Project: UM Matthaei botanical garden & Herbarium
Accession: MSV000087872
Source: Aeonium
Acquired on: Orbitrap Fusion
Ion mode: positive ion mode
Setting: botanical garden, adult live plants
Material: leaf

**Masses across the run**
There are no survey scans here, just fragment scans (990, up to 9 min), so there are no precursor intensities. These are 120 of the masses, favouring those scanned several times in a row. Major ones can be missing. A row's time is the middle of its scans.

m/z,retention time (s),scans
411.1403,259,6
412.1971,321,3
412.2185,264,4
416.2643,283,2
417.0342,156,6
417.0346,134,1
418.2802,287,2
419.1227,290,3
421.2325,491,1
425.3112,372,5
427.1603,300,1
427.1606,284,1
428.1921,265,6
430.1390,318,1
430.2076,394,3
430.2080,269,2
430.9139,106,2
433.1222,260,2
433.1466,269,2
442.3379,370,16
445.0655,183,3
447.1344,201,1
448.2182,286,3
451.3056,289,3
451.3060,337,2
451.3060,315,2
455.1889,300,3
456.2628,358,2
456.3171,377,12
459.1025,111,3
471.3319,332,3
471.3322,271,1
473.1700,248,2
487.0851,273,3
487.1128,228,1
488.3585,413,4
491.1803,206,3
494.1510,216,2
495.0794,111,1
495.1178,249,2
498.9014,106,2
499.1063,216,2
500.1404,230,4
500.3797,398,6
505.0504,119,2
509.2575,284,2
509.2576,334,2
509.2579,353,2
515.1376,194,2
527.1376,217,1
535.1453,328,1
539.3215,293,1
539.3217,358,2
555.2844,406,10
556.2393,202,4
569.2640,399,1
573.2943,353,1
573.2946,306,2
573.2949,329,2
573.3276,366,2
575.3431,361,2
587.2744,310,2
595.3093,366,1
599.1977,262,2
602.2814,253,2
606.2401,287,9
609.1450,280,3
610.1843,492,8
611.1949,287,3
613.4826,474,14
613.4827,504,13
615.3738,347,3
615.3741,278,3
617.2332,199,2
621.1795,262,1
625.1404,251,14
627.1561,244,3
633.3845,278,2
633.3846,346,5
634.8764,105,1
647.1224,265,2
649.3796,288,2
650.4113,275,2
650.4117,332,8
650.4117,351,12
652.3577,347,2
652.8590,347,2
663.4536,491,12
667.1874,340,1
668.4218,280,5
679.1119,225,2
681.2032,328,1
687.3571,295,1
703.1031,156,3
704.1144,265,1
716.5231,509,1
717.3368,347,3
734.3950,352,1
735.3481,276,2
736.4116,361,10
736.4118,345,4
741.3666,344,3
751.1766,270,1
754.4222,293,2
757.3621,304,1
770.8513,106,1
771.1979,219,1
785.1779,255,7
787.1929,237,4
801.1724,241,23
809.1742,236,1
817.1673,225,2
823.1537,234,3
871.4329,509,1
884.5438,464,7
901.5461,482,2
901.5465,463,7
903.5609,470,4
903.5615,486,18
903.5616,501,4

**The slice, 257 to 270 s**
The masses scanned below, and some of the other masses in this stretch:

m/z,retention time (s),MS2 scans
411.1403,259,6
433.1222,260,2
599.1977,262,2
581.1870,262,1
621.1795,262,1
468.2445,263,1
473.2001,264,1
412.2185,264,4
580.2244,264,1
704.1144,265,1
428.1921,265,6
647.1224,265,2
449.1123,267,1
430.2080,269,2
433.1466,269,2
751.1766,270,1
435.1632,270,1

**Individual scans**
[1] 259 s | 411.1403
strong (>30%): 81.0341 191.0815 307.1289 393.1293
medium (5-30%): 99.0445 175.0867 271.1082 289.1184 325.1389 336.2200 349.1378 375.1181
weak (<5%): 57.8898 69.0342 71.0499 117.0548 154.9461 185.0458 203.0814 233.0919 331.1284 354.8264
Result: Ion C18H23N2O9+, likely [M+H]+ of C18H22N2O9; structure open. (p = 0.98). Class: Diazanaphthalenes.
Possible structures for C18H22N2O9 [M+H]+ (probability):
- Cc1cc2[nH]c(=O)c(=O)n(CC(O)C(O)C(O)COC(=O)CC(=O)O)c2cc1C (in silico) (19%)
- not listed (81%)

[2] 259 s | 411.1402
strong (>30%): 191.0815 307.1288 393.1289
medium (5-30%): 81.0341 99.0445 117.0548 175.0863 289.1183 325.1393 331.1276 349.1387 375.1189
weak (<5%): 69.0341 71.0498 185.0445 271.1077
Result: Peaks explained: 393.1289 C18H21N2O8+, 307.1288 C15H19N2O5+, 191.0815 C10H11N2O2+. Ion C18H23N2O9+, likely [M+H]+ of C18H22N2O9; structure open. (p = 0.98). Class: Diazanaphthalenes.
Possible structures for C18H22N2O9 [M+H]+ (probability):
- Cc1cc2[nH]c(=O)c(=O)n(CC(O)C(O)C(O)COC(=O)CC(=O)O)c2cc1C (in silico) (19%)
- not listed (81%)

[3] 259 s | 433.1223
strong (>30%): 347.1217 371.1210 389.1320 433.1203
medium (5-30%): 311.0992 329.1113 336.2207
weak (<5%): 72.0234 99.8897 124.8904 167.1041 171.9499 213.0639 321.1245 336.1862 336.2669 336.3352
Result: Appears at about the same time as scan 1, and together they fit one molecule, C18H22N2O9, as [M+H]+ there and [M+Na]+ here. So this ion is probably C18H22N2NaO9+.

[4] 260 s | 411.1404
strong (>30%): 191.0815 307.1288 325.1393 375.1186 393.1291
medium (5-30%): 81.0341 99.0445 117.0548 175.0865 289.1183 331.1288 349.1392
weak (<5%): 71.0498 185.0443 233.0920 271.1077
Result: Ion C18H23N2O9+, likely [M+H]+ of C18H22N2O9; structure open. (p = 0.98).
Possible structures for C18H22N2O9 [M+H]+ (probability):
- Cc1cc2[nH]c(=O)c(=O)n(CC(O)C(O)C(O)COC(=O)CC(=O)O)c2cc1C (in silico) (19%)
- not listed (81%)

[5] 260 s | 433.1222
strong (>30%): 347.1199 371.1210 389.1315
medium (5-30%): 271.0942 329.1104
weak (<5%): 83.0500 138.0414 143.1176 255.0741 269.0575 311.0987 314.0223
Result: Elutes with scan 1, and the two masses fit one molecule, C18H22N2O9, as [M+H]+ there and [M+Na]+ here. So this ion is probably C18H22N2NaO9+.

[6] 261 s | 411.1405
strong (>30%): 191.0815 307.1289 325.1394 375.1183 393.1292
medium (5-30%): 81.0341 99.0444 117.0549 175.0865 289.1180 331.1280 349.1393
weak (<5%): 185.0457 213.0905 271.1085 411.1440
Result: Assigned product ions: 393.1292 C18H21N2O8+, 375.1183 C18H19N2O7+, 307.1289 C15H19N2O5+, 191.0815 C10H11N2O2+. Ion C18H23N2O9+, likely [M+H]+ of C18H22N2O9; structure open. (p = 0.98). Class: Diazanaphthalenes.
Possible structures for C18H22N2O9 [M+H]+ (probability):
- Cc1cc2[nH]c(=O)c(=O)n(CC(O)C(O)C(O)COC(=O)CC(=O)O)c2cc1C (in silico) (19%)
- not listed (81%)

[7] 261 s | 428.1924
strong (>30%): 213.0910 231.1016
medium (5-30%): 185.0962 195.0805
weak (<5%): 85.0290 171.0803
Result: Assigned product ions: 231.1016 C14H15O3+, 213.0910 C14H13O2+, 195.0805 C14H11O+, 185.0962 C13H13O+. Ion C20H30NO9+, likely [M+NH4]+ of C20H26O9; structure open. (p = 0.97)

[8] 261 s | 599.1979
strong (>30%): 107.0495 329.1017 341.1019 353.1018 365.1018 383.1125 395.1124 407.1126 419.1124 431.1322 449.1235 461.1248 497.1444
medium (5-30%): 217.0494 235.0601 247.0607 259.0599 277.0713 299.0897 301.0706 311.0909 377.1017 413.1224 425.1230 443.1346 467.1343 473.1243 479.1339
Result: Likely Phloretin + C-Hex, C-Hex, O=C(CCc1ccc(O)cc1)c1c(O)c(C2OC(CO)C(O)C(O)C2O)c(O)c(C2OC(CO)C(O)C(O)C2O)c1O (C27H34O15, [M+H]+). (p = 0.75).
Possible structures for C27H34O15 [M+H]+ (probability):
- Phloretin + C-Hex, C-Hex, O=C(CCc1ccc(O)cc1)c1c(O)c(C2OC(CO)C(O)C(O)C2O)c(O)c(C2OC(CO)C(O)C(O)C2O)c1O (75%)
- O=C(CCc1cc(C2OC(CO)C(O)C(O)C2O)c(O)c(C2OC(CO)C(O)C(O)C2O)c1)c1c(O)cc(O)cc1O (4%)
- not listed (21%)

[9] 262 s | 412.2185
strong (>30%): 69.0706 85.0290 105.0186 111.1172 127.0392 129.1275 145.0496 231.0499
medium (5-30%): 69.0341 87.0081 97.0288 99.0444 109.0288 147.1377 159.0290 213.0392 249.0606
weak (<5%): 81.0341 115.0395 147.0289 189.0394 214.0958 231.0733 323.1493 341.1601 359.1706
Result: Ion C17H34NO10+, likely [M+NH4]+ of C17H30O10; structure open. (p = 0.99) Class: Fatty Acyls.

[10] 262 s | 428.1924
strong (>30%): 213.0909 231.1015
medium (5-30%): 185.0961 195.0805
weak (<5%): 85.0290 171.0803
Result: Assigned product ions: 231.1015 C14H15O3+, 213.0909 C14H13O2+, 195.0805 C14H11O+. Ion C20H30NO9+, likely [M+NH4]+ of C20H26O9; structure open. (p = 0.97)

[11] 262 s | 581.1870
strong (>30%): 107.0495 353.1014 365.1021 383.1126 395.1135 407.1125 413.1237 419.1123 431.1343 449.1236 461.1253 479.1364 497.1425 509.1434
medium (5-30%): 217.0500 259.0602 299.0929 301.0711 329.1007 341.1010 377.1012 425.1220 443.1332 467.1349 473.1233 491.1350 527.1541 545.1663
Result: Comes out with scan 8, and together they fit one molecule, C27H34O15, as [M+H]+ there and [M+H-H2O]+ here. That would make the ion C27H33O14+.

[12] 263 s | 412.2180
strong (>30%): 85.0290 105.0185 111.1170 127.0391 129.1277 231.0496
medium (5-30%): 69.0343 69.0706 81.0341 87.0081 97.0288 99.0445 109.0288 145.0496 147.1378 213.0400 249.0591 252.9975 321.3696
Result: Ion C17H34NO10+, likely [M+NH4]+ of C17H30O10; structure open. (p = 0.99) Class: Fatty Acyls.

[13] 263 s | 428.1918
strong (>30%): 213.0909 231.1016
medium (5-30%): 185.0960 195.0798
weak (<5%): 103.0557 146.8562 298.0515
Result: Fragment formulas: 231.1016 C14H15O3+, 213.0909 C14H13O2+, 195.0798 C14H11O+. Ion C20H30NO9+, likely [M+NH4]+ of C20H26O9; structure open. (p = 0.97)

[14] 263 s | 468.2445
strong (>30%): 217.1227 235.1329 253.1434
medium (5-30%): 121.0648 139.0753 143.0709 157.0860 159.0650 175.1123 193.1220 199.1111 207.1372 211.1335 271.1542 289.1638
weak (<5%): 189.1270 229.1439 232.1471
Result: Peaks explained: 253.1434 C14H21O4+, 235.1329 C14H19O3+, 217.1227 C14H17O2+, 211.1335 C12H19O3+. Ion C20H38NO11+, likely [M+NH4]+ of C20H34O11; structure open. (p = 0.97)

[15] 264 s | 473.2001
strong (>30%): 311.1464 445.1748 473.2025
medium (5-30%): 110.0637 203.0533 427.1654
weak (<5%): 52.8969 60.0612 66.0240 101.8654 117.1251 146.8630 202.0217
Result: Appears at about the same time as scan 14, and together they fit one molecule, C20H34O11, as [M+NH4]+ there and [M+Na]+ here. The ion is then C20H34NaO11+.

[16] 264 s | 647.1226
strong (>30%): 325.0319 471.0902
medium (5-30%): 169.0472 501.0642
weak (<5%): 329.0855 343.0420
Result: Ion C27H28NaO17+, likely [M+Na]+ of C27H28O17; structure open. (p = 0.92).
Possible structures for C27H28O17 [M+Na]+ (probability):
- Quercetin 7-glucuronide 3-rhamnoside, CC1OC(Oc2c(-c3ccc(O)c(O)c3)oc3cc(OC4OC(C(=O)O)C(O)C(O)C4O)cc(O)c3c2=O)C(O)C(O)C1O (13%)
- not listed (87%)

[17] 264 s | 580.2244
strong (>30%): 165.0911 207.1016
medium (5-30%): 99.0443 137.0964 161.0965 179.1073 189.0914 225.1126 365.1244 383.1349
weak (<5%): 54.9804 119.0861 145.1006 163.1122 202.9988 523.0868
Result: Peaks explained: 225.1126 C12H17O4+, 207.1016 C12H15O3+, 165.0911 C10H13O2+, 161.0965 C11H13O+. Ion formula probably C24H38NO15+. (p = 0.81)

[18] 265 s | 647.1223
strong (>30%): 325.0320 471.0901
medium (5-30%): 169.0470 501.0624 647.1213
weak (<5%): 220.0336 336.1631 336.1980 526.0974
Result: Ion C27H28NaO17+, likely [M+Na]+ of C27H28O17; structure open. (p = 0.92). Class: Flavonoids.
Possible structures for C27H28O17 [M+Na]+ (probability):
- Quercetin 7-glucuronide 3-rhamnoside, CC1OC(Oc2c(-c3ccc(O)c(O)c3)oc3cc(OC4OC(C(=O)O)C(O)C(O)C4O)cc(O)c3c2=O)C(O)C(O)C1O (13%)
- not listed (87%)

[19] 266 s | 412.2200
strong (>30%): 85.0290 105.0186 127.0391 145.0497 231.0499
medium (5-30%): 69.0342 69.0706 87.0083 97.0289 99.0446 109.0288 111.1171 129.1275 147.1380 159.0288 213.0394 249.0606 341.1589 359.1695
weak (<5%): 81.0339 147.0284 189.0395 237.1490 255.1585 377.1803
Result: Assigned product ions: 145.0497 C6H9O4+, 127.0391 C6H7O3+, 105.0186 C3H5O4+, 85.0290 C4H5O2+. Ion C17H34NO10+, likely [M+NH4]+ of C17H30O10; structure open. (p = 0.98) Class: Fatty Acyls.

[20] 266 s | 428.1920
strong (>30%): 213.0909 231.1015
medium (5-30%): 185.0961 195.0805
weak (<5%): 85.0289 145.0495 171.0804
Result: Ion C20H30NO9+, likely [M+NH4]+ of C20H26O9; structure open. (p = 0.97)

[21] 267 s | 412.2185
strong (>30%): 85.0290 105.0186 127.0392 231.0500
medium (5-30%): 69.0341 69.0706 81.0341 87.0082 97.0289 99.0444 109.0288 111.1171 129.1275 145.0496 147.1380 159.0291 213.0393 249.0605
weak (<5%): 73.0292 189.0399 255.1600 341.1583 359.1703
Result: Ion C17H34NO10+, likely [M+NH4]+ of C17H30O10; structure open. (p = 0.98) Class: Fatty Acyls.

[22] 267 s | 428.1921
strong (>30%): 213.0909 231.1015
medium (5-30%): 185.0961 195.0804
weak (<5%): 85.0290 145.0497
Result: Ion C20H30NO9+, likely [M+NH4]+ of C20H26O9; structure open. (p = 0.97)

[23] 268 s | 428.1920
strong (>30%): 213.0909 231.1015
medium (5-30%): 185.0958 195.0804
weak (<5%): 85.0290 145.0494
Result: Ion C20H30NO9+, likely [M+NH4]+ of C20H26O9; structure open. (p = 0.97)

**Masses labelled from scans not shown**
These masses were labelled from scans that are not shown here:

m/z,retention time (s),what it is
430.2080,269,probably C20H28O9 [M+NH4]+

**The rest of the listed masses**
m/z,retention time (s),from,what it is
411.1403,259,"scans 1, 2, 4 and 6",probably C18H22N2O9 [M+H]+
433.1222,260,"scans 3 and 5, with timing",probably [M+Na]+ of the molecule that gives 411.1403 (C18H22N2O9)
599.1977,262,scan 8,"likely Phloretin + C-Hex, C-Hex, C27H34O15 [M+H]+"
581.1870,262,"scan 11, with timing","probably [M+H-H2O]+ of the molecule that gives 599.1977 (likely Phloretin + C-Hex, C-Hex)"
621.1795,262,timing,"probably [M+Na]+ of the molecule that gives 599.1977 (likely Phloretin + C-Hex, C-Hex)"
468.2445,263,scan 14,probably C20H34O11 [M+NH4]+
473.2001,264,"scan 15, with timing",probably [M+Na]+ of the molecule that gives 468.2445 (C20H34O11)
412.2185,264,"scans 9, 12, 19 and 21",probably C17H30O10 [M+NH4]+
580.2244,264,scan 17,tentatively C24H38NO15+
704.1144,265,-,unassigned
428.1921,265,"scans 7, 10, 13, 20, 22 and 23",probably C20H26O9 [M+NH4]+
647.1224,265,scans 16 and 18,probably C27H28O17 [M+Na]+
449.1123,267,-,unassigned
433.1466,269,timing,probably [M+Na]+ of the molecule that gives 428.1921 (C20H26O9)
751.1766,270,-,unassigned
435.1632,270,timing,probably [M+Na]+ of the molecule that gives 430.2080 (C20H28O9)

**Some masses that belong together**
- At 259 s, 2 masses probably come from one molecule, C18H22N2O9: 411.1403 [M+H]+ and 433.1222 [M+Na]+.
- At 262 s, 3 masses probably come from one molecule, likely Phloretin + C-Hex, C-Hex (C27H34O15): 599.1977 [M+H]+, 621.1795 [M+Na]+ and 581.1870 [M+H-H2O]+.
- At 263 s, 2 masses probably come from one molecule, C20H34O11: 468.2445 [M+NH4]+ and 473.2001 [M+Na]+.
- At 265 s, 2 masses probably come from one molecule, C20H26O9: 428.1921 [M+NH4]+ and 433.1466 [M+Na]+.
- At 269 s, 2 masses probably come from one molecule, C20H28O9: 430.2080 [M+NH4]+ and 435.1632 [M+Na]+.